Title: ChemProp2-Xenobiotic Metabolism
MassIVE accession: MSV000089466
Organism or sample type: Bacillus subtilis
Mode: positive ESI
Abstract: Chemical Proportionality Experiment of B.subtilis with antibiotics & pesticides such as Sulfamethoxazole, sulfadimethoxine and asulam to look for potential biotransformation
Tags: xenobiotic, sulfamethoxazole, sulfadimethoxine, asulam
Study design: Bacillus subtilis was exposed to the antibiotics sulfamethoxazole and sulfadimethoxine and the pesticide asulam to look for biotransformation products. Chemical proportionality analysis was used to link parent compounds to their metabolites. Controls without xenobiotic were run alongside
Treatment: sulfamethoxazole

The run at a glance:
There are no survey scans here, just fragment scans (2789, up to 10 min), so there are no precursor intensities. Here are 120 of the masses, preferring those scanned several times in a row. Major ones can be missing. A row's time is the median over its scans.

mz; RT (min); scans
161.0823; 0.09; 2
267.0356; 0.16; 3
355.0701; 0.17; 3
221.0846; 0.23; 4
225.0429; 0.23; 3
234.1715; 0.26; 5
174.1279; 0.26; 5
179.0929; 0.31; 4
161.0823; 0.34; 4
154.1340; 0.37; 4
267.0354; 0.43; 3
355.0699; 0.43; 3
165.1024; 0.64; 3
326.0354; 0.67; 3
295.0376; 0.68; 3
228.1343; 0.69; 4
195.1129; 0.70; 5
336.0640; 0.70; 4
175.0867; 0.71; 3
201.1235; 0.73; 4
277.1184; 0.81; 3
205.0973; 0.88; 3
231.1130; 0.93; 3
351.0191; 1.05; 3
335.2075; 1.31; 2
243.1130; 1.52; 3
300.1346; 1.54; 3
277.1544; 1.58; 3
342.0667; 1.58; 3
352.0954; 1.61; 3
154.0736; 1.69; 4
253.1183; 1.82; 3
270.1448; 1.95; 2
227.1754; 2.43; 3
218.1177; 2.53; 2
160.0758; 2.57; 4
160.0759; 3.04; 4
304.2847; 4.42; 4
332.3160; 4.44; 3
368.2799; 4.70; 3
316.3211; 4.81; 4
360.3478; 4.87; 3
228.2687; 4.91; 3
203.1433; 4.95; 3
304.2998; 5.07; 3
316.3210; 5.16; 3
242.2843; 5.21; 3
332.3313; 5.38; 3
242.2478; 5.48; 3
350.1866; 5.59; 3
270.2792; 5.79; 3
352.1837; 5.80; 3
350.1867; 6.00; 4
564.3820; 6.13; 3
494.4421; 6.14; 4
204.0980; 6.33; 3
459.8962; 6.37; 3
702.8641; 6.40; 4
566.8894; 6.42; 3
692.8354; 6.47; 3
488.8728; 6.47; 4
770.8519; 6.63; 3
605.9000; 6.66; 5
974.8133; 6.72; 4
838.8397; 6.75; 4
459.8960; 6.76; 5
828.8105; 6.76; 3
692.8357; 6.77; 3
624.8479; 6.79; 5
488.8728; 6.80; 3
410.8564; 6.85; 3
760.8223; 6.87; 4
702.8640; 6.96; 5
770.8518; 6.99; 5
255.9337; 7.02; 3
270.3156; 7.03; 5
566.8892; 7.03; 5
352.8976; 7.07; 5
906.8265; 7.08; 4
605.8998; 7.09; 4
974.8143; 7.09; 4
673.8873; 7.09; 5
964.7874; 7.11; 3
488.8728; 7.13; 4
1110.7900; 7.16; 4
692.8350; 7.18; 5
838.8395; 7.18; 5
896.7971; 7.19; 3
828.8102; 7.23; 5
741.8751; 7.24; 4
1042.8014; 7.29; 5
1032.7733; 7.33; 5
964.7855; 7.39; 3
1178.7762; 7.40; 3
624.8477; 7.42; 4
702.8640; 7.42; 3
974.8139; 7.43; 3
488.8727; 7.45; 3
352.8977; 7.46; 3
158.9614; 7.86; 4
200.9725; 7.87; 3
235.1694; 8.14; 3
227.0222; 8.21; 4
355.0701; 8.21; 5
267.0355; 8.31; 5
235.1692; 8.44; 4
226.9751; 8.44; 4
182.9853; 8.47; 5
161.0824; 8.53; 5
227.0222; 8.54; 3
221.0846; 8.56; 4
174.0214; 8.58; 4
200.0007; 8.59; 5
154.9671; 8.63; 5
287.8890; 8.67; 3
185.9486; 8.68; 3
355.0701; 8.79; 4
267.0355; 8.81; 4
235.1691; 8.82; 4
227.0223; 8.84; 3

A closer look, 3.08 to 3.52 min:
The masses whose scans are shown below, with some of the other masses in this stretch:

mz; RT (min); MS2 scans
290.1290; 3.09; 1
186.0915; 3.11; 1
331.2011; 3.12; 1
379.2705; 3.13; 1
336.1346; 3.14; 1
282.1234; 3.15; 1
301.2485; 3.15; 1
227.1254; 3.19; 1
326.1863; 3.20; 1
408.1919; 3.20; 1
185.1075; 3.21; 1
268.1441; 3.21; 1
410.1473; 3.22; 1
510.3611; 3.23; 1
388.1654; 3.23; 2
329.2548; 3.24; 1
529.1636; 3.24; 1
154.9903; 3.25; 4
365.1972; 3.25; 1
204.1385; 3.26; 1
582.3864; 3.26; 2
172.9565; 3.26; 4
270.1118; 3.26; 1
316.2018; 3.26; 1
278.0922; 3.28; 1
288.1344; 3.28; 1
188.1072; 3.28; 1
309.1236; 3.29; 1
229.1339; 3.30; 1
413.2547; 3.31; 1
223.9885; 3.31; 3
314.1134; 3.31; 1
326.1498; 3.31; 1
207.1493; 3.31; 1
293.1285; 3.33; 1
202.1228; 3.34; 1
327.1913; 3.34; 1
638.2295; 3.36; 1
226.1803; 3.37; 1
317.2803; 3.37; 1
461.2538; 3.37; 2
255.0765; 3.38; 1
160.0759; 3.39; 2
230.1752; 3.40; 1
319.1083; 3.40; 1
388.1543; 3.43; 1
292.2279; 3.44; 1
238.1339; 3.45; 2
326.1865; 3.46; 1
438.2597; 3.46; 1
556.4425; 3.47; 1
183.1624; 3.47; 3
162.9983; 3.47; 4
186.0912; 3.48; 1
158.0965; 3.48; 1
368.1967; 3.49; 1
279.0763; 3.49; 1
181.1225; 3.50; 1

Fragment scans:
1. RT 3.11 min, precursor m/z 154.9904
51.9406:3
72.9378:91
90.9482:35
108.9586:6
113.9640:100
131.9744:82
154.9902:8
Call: Likely inorganic or metal-containing ion. Estimated probability 0.80.

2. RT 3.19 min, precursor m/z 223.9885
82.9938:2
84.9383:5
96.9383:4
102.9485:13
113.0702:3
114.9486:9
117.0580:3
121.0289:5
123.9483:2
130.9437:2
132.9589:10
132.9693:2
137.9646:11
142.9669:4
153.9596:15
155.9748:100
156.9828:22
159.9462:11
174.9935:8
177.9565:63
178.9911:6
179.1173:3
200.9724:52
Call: Likely inorganic or metal-containing ion. Estimated probability 0.80.

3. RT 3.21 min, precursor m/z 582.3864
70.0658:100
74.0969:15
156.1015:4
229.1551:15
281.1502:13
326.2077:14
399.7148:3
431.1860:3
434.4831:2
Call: By mass alone: 74.0969 C4H12N+, 70.0658 C4H8N+.

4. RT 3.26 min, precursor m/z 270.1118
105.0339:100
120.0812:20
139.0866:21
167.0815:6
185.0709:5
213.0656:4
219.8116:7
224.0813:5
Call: By mass alone: 139.0866 C7H11N2O+, 120.0812 C8H10N+. Candidate ion formulas, none certain: C16H16NO3+ 0.35; C11H17ClN5O+ 0.32.

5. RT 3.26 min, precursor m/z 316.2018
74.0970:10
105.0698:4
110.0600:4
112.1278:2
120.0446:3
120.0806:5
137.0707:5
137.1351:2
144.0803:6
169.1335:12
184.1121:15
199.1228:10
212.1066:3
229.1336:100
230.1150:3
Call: Level 4: C18H25N3O2 | [M+H]+.
Peak assignments:
74.0970 C4H12N+
120.0806 C8H10N+ (C10H16N2O2 lost)
137.0707 C7H9N2O+ (C11H17NO lost)
144.0803 C10H10N+ (C8H16N2O2 lost)
169.1335 C9H17N2O+ (C9H9NO lost)
184.1121 C13H14N+ (C5H12N2O2 lost)
199.1228 C13H15N2+ (C5H11NO2 lost)
229.1336 C14H17N2O+ (C4H9NO lost)

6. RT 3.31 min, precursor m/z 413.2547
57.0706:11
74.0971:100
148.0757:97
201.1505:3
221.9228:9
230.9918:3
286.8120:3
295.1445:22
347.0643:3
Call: Candidate ion formulas, none certain: C23H33N4O3+ 0.67. If right, neutral C23H32N4O3, [M+H]+. Under C23H33N4O3+: fragments: 295.1445 C18H19N2O2+, 148.0757 C9H10NO+, 74.0971 C4H12N+, 57.0706 C4H9+.

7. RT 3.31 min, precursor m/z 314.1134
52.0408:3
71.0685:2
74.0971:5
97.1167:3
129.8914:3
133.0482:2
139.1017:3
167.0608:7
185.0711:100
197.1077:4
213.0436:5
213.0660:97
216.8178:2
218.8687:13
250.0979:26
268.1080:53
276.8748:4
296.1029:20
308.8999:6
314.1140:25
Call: Tentatively CC(O)C(NC(=O)c1cc2c(cn1)[nH]c1ccccc12)C(=O)O (C16H15N3O4, [M+H]+). Estimated probability 0.64.
Peak assignments:
167.0608 C11H7N2+ (C5H9NO4 lost)
185.0711 C11H9N2O+ (C5H7NO3 lost)
197.1077 C13H13N2+ (C3H3NO4 lost)
213.0660 C12H9N2O2+ (C4H7NO2 lost)
250.0979 C15H12N3O+ (CH2O2 + H2O lost)
268.1080 C15H14N3O2+ (CH2O2 lost)
296.1029 C16H14N3O3+ (H2O lost)
314.1140 C16H16N3O4+ precursor
Ranked candidates for C16H15N3O4 [M+H]+:
CC(O)C(NC(=O)c1cc2c(cn1)[nH]c1ccccc12)C(=O)O: 0.64
not listed: 0.36

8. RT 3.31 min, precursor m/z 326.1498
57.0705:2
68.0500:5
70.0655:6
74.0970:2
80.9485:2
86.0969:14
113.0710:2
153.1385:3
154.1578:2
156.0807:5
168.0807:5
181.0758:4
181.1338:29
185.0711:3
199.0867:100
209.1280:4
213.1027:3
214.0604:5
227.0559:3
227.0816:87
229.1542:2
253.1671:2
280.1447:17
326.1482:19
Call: Likely Cc1nc(C(=O)NC(C(=O)O)C(C)C)cc2c1[nH]c1ccccc12 (C18H19N3O3, [M+H]+). Estimated probability 0.74.
Peak assignments:
68.0500 C4H6N+
70.0655 C4H8N+
86.0969 C5H12N+
156.0807 C11H10N+ (C7H10N2O3 lost)
168.0807 C12H10N+ (C6H10N2O3 lost)
199.0867 C12H11N2O+ (C6H9NO2 lost)
214.0604 C11H8N3O2+ (C7H12O lost)
227.0816 C13H11N2O2+ (C5H9NO lost)
280.1447 C17H18N3O+ (CH2O2 lost)
326.1482 C18H20N3O3+ precursor
Ranked candidates for C18H19N3O3 [M+H]+:
Cc1nc(C(=O)NC(C(=O)O)C(C)C)cc2c1[nH]c1ccccc12: 0.74
not listed: 0.26

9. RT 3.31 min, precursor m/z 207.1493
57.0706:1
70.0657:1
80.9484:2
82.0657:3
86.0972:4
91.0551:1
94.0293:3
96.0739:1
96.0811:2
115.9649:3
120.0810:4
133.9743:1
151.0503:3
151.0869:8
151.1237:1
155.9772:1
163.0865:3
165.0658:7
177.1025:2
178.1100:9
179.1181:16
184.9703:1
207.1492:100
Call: Ion formula probably C12H19N2O+. Estimated probability 0.88.
Peak assignments:
57.0706 C4H9+ (C8H10N2O lost)
70.0657 C4H8N+ (C8H11NO lost)
82.0657 C5H8N+ (C7H11NO lost)
86.0972 C5H12N+ (C7H7NO lost)
91.0551 C7H7+ (C5H12N2O lost)
94.0293 C5H4NO+ (C7H15N lost)
96.0811 C6H10N+ (C6H9NO lost)
120.0810 C8H10N+ (C4H9NO lost)
151.0869 C8H11N2O+ (C4H8 lost)
151.1237 C9H15N2+ (C3H4O lost)
163.0865 C9H11N2O+ (C3H8 lost)
177.1025 C10H13N2O+ (C2H6 lost)
178.1100 C10H14N2O+•
179.1181 C10H15N2O+ (C2H4 lost)
207.1492 C12H19N2O+ precursor

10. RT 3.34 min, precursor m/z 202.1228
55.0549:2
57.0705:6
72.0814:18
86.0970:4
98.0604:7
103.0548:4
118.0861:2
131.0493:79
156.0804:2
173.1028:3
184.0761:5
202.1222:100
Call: Likely 1-Cinnamoylpyrrolidine, O=C(C=Cc1ccccc1)N1CCCC1 (C13H15NO, [M+H]+). Estimated probability 0.80.
Peak assignments:
57.0705 C4H9+ (C9H7NO lost)
72.0814 C4H10N+ (C9H6O lost)
86.0970 C5H12N+ (C8H4O lost)
98.0604 C5H8NO+ (C8H8 lost)
103.0548 C8H7+ (C5H9NO lost)
131.0493 C9H7O+ (C4H9N lost)
202.1222 C13H16NO+ precursor
Ranked candidates for C13H15NO [M+H]+:
1-Cinnamoylpyrrolidine, O=C(C=Cc1ccccc1)N1CCCC1: 0.80
not listed: 0.20

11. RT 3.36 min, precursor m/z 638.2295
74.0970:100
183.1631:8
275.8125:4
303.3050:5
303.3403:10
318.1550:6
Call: By mass alone: 74.0970 C4H12N+. Candidate ion formulas, none certain: C26H40NO17+ 0.74.

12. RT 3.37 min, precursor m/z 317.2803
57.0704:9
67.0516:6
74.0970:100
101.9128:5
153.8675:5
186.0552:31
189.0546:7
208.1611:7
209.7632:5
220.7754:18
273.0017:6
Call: By mass alone: 74.0970 C4H12N+, 57.0704 C4H9+.

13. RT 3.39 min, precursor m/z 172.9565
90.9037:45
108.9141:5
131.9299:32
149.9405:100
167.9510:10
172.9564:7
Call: Likely inorganic or metal-containing ion. Estimated probability 0.80.

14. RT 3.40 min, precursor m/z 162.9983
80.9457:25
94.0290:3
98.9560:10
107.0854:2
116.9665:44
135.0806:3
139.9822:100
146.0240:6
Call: Likely inorganic or metal-containing ion. Estimated probability 0.80.

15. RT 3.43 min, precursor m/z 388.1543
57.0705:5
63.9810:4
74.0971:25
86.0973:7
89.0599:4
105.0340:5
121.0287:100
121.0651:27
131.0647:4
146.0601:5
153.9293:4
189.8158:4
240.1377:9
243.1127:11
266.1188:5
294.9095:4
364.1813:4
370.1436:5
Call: Ion formula probably C24H22NO4+. Estimated probability 0.50.
Peak assignments:
57.0705 C4H9+
74.0971 C4H12N+
86.0973 C5H12N+
105.0340 C7H5O+
121.0287 C7H5O2+
121.0651 C8H9O+
146.0601 C9H8NO+
240.1377 C16H18NO+ (C8H4O3 lost)
266.1188 C17H16NO2+ (C7H6O2 lost)
370.1436 C24H20NO3+ (H2O lost)

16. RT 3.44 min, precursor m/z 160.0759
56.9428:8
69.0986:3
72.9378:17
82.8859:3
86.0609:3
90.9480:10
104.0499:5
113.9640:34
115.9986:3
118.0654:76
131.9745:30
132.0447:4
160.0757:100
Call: Ion C10H10NO+, likely [M+H]+ of C10H9NO; structure open.

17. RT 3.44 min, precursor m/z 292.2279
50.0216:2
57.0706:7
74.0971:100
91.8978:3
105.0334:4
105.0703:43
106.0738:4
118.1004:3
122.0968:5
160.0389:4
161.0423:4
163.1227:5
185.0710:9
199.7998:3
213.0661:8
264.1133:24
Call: Ion formula probably C18H30NO2+. Estimated probability 0.74.
Peak assignments:
57.0706 C4H9+
74.0971 C4H12N+
105.0703 C8H9+ (C10H21NO2 lost)
122.0968 C8H12N+ (C10H18O2 lost)

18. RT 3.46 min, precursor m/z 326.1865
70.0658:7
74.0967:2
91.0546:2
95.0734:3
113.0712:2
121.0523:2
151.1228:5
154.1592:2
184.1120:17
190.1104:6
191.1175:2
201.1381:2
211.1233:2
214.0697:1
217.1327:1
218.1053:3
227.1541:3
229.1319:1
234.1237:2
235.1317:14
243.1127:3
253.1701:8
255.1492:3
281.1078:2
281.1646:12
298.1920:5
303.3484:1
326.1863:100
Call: Ion formula probably C19H24N3O2+. Estimated probability 0.56.
Peak assignments:
70.0658 C4H8N+
74.0967 C4H12N+
91.0546 C7H7+
113.0712 C5H9N2O+
121.0523 C7H7NO+•
151.1228 C9H15N2+ (C10H9NO2 lost)
184.1120 C13H14N+ (C6H10N2O2 lost)
190.1104 C11H14N2O+•
191.1175 C11H15N2O+ (C8H9NO lost)
201.1381 C13H17N2+ (C6H7NO2 lost)
211.1233 C14H15N2+ (C5H9NO2 lost)
218.1053 C12H14N2O2+•
227.1541 C15H19N2+ (C4H5NO2 lost)
234.1237 C12H16N3O2+ (C7H8 lost)
235.1317 C12H17N3O2+•
243.1127 C14H15N2O2+ (C5H9N lost)
253.1701 C17H21N2+ (C2H3NO2 lost)
255.1492 C16H19N2O+ (C3H5NO lost)
281.1646 C18H21N2O+ (CH3NO lost)
298.1920 C18H24N3O+ (CO lost)
326.1863 C19H24N3O2+ precursor

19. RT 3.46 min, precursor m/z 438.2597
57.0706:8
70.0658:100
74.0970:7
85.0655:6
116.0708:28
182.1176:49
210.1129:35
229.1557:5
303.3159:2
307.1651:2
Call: Ion C22H36N3O6+, likely [M+H]+ of C22H35N3O6; structure open. Estimated probability 0.86. Class: Polypeptides.
Peak assignments:
57.0706 C4H9+
70.0658 C4H8N+
74.0970 C4H12N+
85.0655 C5H9O+
116.0708 C5H10NO2+
182.1176 C10H16NO2+
210.1129 C11H16NO3+
229.1557 C11H21N2O3+

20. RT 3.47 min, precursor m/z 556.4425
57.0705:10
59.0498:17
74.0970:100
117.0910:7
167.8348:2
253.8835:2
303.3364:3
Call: By mass alone: 117.0910 C6H13O2+, 74.0970 C4H12N+, 57.0705 C4H9+.

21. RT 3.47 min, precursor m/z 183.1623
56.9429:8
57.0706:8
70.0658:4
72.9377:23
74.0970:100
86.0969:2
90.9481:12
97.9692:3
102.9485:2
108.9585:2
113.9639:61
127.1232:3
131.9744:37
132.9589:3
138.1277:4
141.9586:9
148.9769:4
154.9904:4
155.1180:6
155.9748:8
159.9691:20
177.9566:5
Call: By mass alone: 74.0970 C4H12N+.

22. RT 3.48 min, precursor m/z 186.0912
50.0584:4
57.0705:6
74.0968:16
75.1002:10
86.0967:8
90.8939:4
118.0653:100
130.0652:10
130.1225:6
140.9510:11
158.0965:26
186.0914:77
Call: Tentatively N-(2-ethynylphenyl)cyclopropanecarboxamide, C#Cc1ccccc1NC(=O)C1CC1 (C12H11NO, [M+H]+). Estimated probability 0.54.
Peak assignments:
118.0653 C8H8N+ (C4H4O lost)
130.0652 C9H8N+ (C3H4O lost)
158.0965 C11H12N+ (CO lost)
186.0914 C12H12NO+ precursor
Ranked candidates for C12H11NO [M+H]+:
N-(2-ethynylphenyl)cyclopropanecarboxamide, C#Cc1ccccc1NC(=O)C1CC1: 0.54
N-(2-ethynylphenyl)but-2-enamide, C#Cc1ccccc1NC(=O)C=CC: 0.09
not listed: 0.37

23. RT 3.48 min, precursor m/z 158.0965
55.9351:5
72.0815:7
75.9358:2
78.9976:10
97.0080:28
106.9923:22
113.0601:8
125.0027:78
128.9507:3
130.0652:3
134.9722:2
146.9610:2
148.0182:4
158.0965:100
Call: Composition C11H12N+; not identified further. May be an in-source fragment. Much of the strong signal is not assigned to this ion.

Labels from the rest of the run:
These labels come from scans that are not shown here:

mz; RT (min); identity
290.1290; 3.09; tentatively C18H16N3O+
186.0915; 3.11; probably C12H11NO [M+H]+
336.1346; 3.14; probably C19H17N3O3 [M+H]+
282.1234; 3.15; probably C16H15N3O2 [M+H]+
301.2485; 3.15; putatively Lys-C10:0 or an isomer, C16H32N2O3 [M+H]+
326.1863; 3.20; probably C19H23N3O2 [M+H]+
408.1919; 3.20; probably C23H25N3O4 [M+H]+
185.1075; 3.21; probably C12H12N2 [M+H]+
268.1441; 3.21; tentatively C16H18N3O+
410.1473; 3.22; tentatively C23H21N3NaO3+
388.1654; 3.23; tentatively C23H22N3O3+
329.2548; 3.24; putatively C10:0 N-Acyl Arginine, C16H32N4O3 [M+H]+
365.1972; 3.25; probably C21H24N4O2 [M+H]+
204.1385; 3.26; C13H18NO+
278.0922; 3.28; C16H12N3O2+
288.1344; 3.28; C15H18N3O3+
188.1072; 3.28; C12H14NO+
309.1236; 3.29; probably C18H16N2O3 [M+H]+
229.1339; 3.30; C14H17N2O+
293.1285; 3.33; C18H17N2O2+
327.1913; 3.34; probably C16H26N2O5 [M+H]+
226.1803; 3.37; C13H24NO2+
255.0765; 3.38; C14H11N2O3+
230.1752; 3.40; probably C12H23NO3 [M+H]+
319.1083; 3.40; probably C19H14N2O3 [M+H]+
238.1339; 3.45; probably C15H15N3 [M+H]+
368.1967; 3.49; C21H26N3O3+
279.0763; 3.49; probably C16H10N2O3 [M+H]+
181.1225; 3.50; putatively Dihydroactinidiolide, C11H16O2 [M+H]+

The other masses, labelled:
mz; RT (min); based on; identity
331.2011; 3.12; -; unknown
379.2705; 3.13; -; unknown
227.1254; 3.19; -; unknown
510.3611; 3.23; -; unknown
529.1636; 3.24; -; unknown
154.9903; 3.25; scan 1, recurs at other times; probably an inorganic or metal-containing ion (perhaps background, or a peak's tail)
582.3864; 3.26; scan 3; unknown
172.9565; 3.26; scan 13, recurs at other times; probably an inorganic or metal-containing ion (perhaps background, or a peak's tail)
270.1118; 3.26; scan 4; unknown
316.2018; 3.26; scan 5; probably C18H25N3O2 [M+H]+
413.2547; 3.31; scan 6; unknown
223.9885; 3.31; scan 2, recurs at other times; probably an inorganic or metal-containing ion (perhaps background, or a peak's tail)
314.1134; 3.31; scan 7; tentatively CC(O)C(NC(=O)c1cc2c(cn1)[nH]c1ccccc12)C(=O)O, C16H15N3O4 [M+H]+
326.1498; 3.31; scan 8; likely Cc1nc(C(=O)NC(C(=O)O)C(C)C)cc2c1[nH]c1ccccc12, C18H19N3O3 [M+H]+
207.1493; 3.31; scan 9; tentatively C12H19N2O+
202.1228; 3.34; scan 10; likely 1-Cinnamoylpyrrolidine, C13H15NO [M+H]+
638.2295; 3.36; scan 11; unknown
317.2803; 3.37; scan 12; unknown
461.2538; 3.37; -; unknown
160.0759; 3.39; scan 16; probably C10H9NO [M+H]+
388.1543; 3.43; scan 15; tentatively C24H22NO4+
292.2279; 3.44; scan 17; tentatively C18H30NO2+
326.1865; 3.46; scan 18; tentatively C19H24N3O2+
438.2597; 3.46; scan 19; probably C22H35N3O6 [M+H]+
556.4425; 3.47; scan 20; unknown
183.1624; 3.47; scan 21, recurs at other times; unknown (perhaps background, or a peak's tail)
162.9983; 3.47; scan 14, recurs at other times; probably an inorganic or metal-containing ion (perhaps background, or a peak's tail)
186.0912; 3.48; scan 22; tentatively N-(2-ethynylphenyl)cyclopropanecarboxamide, C12H11NO [M+H]+
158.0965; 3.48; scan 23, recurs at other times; probably C11H12N+ (the spectrum may be mixed) (perhaps background, or a peak's tail)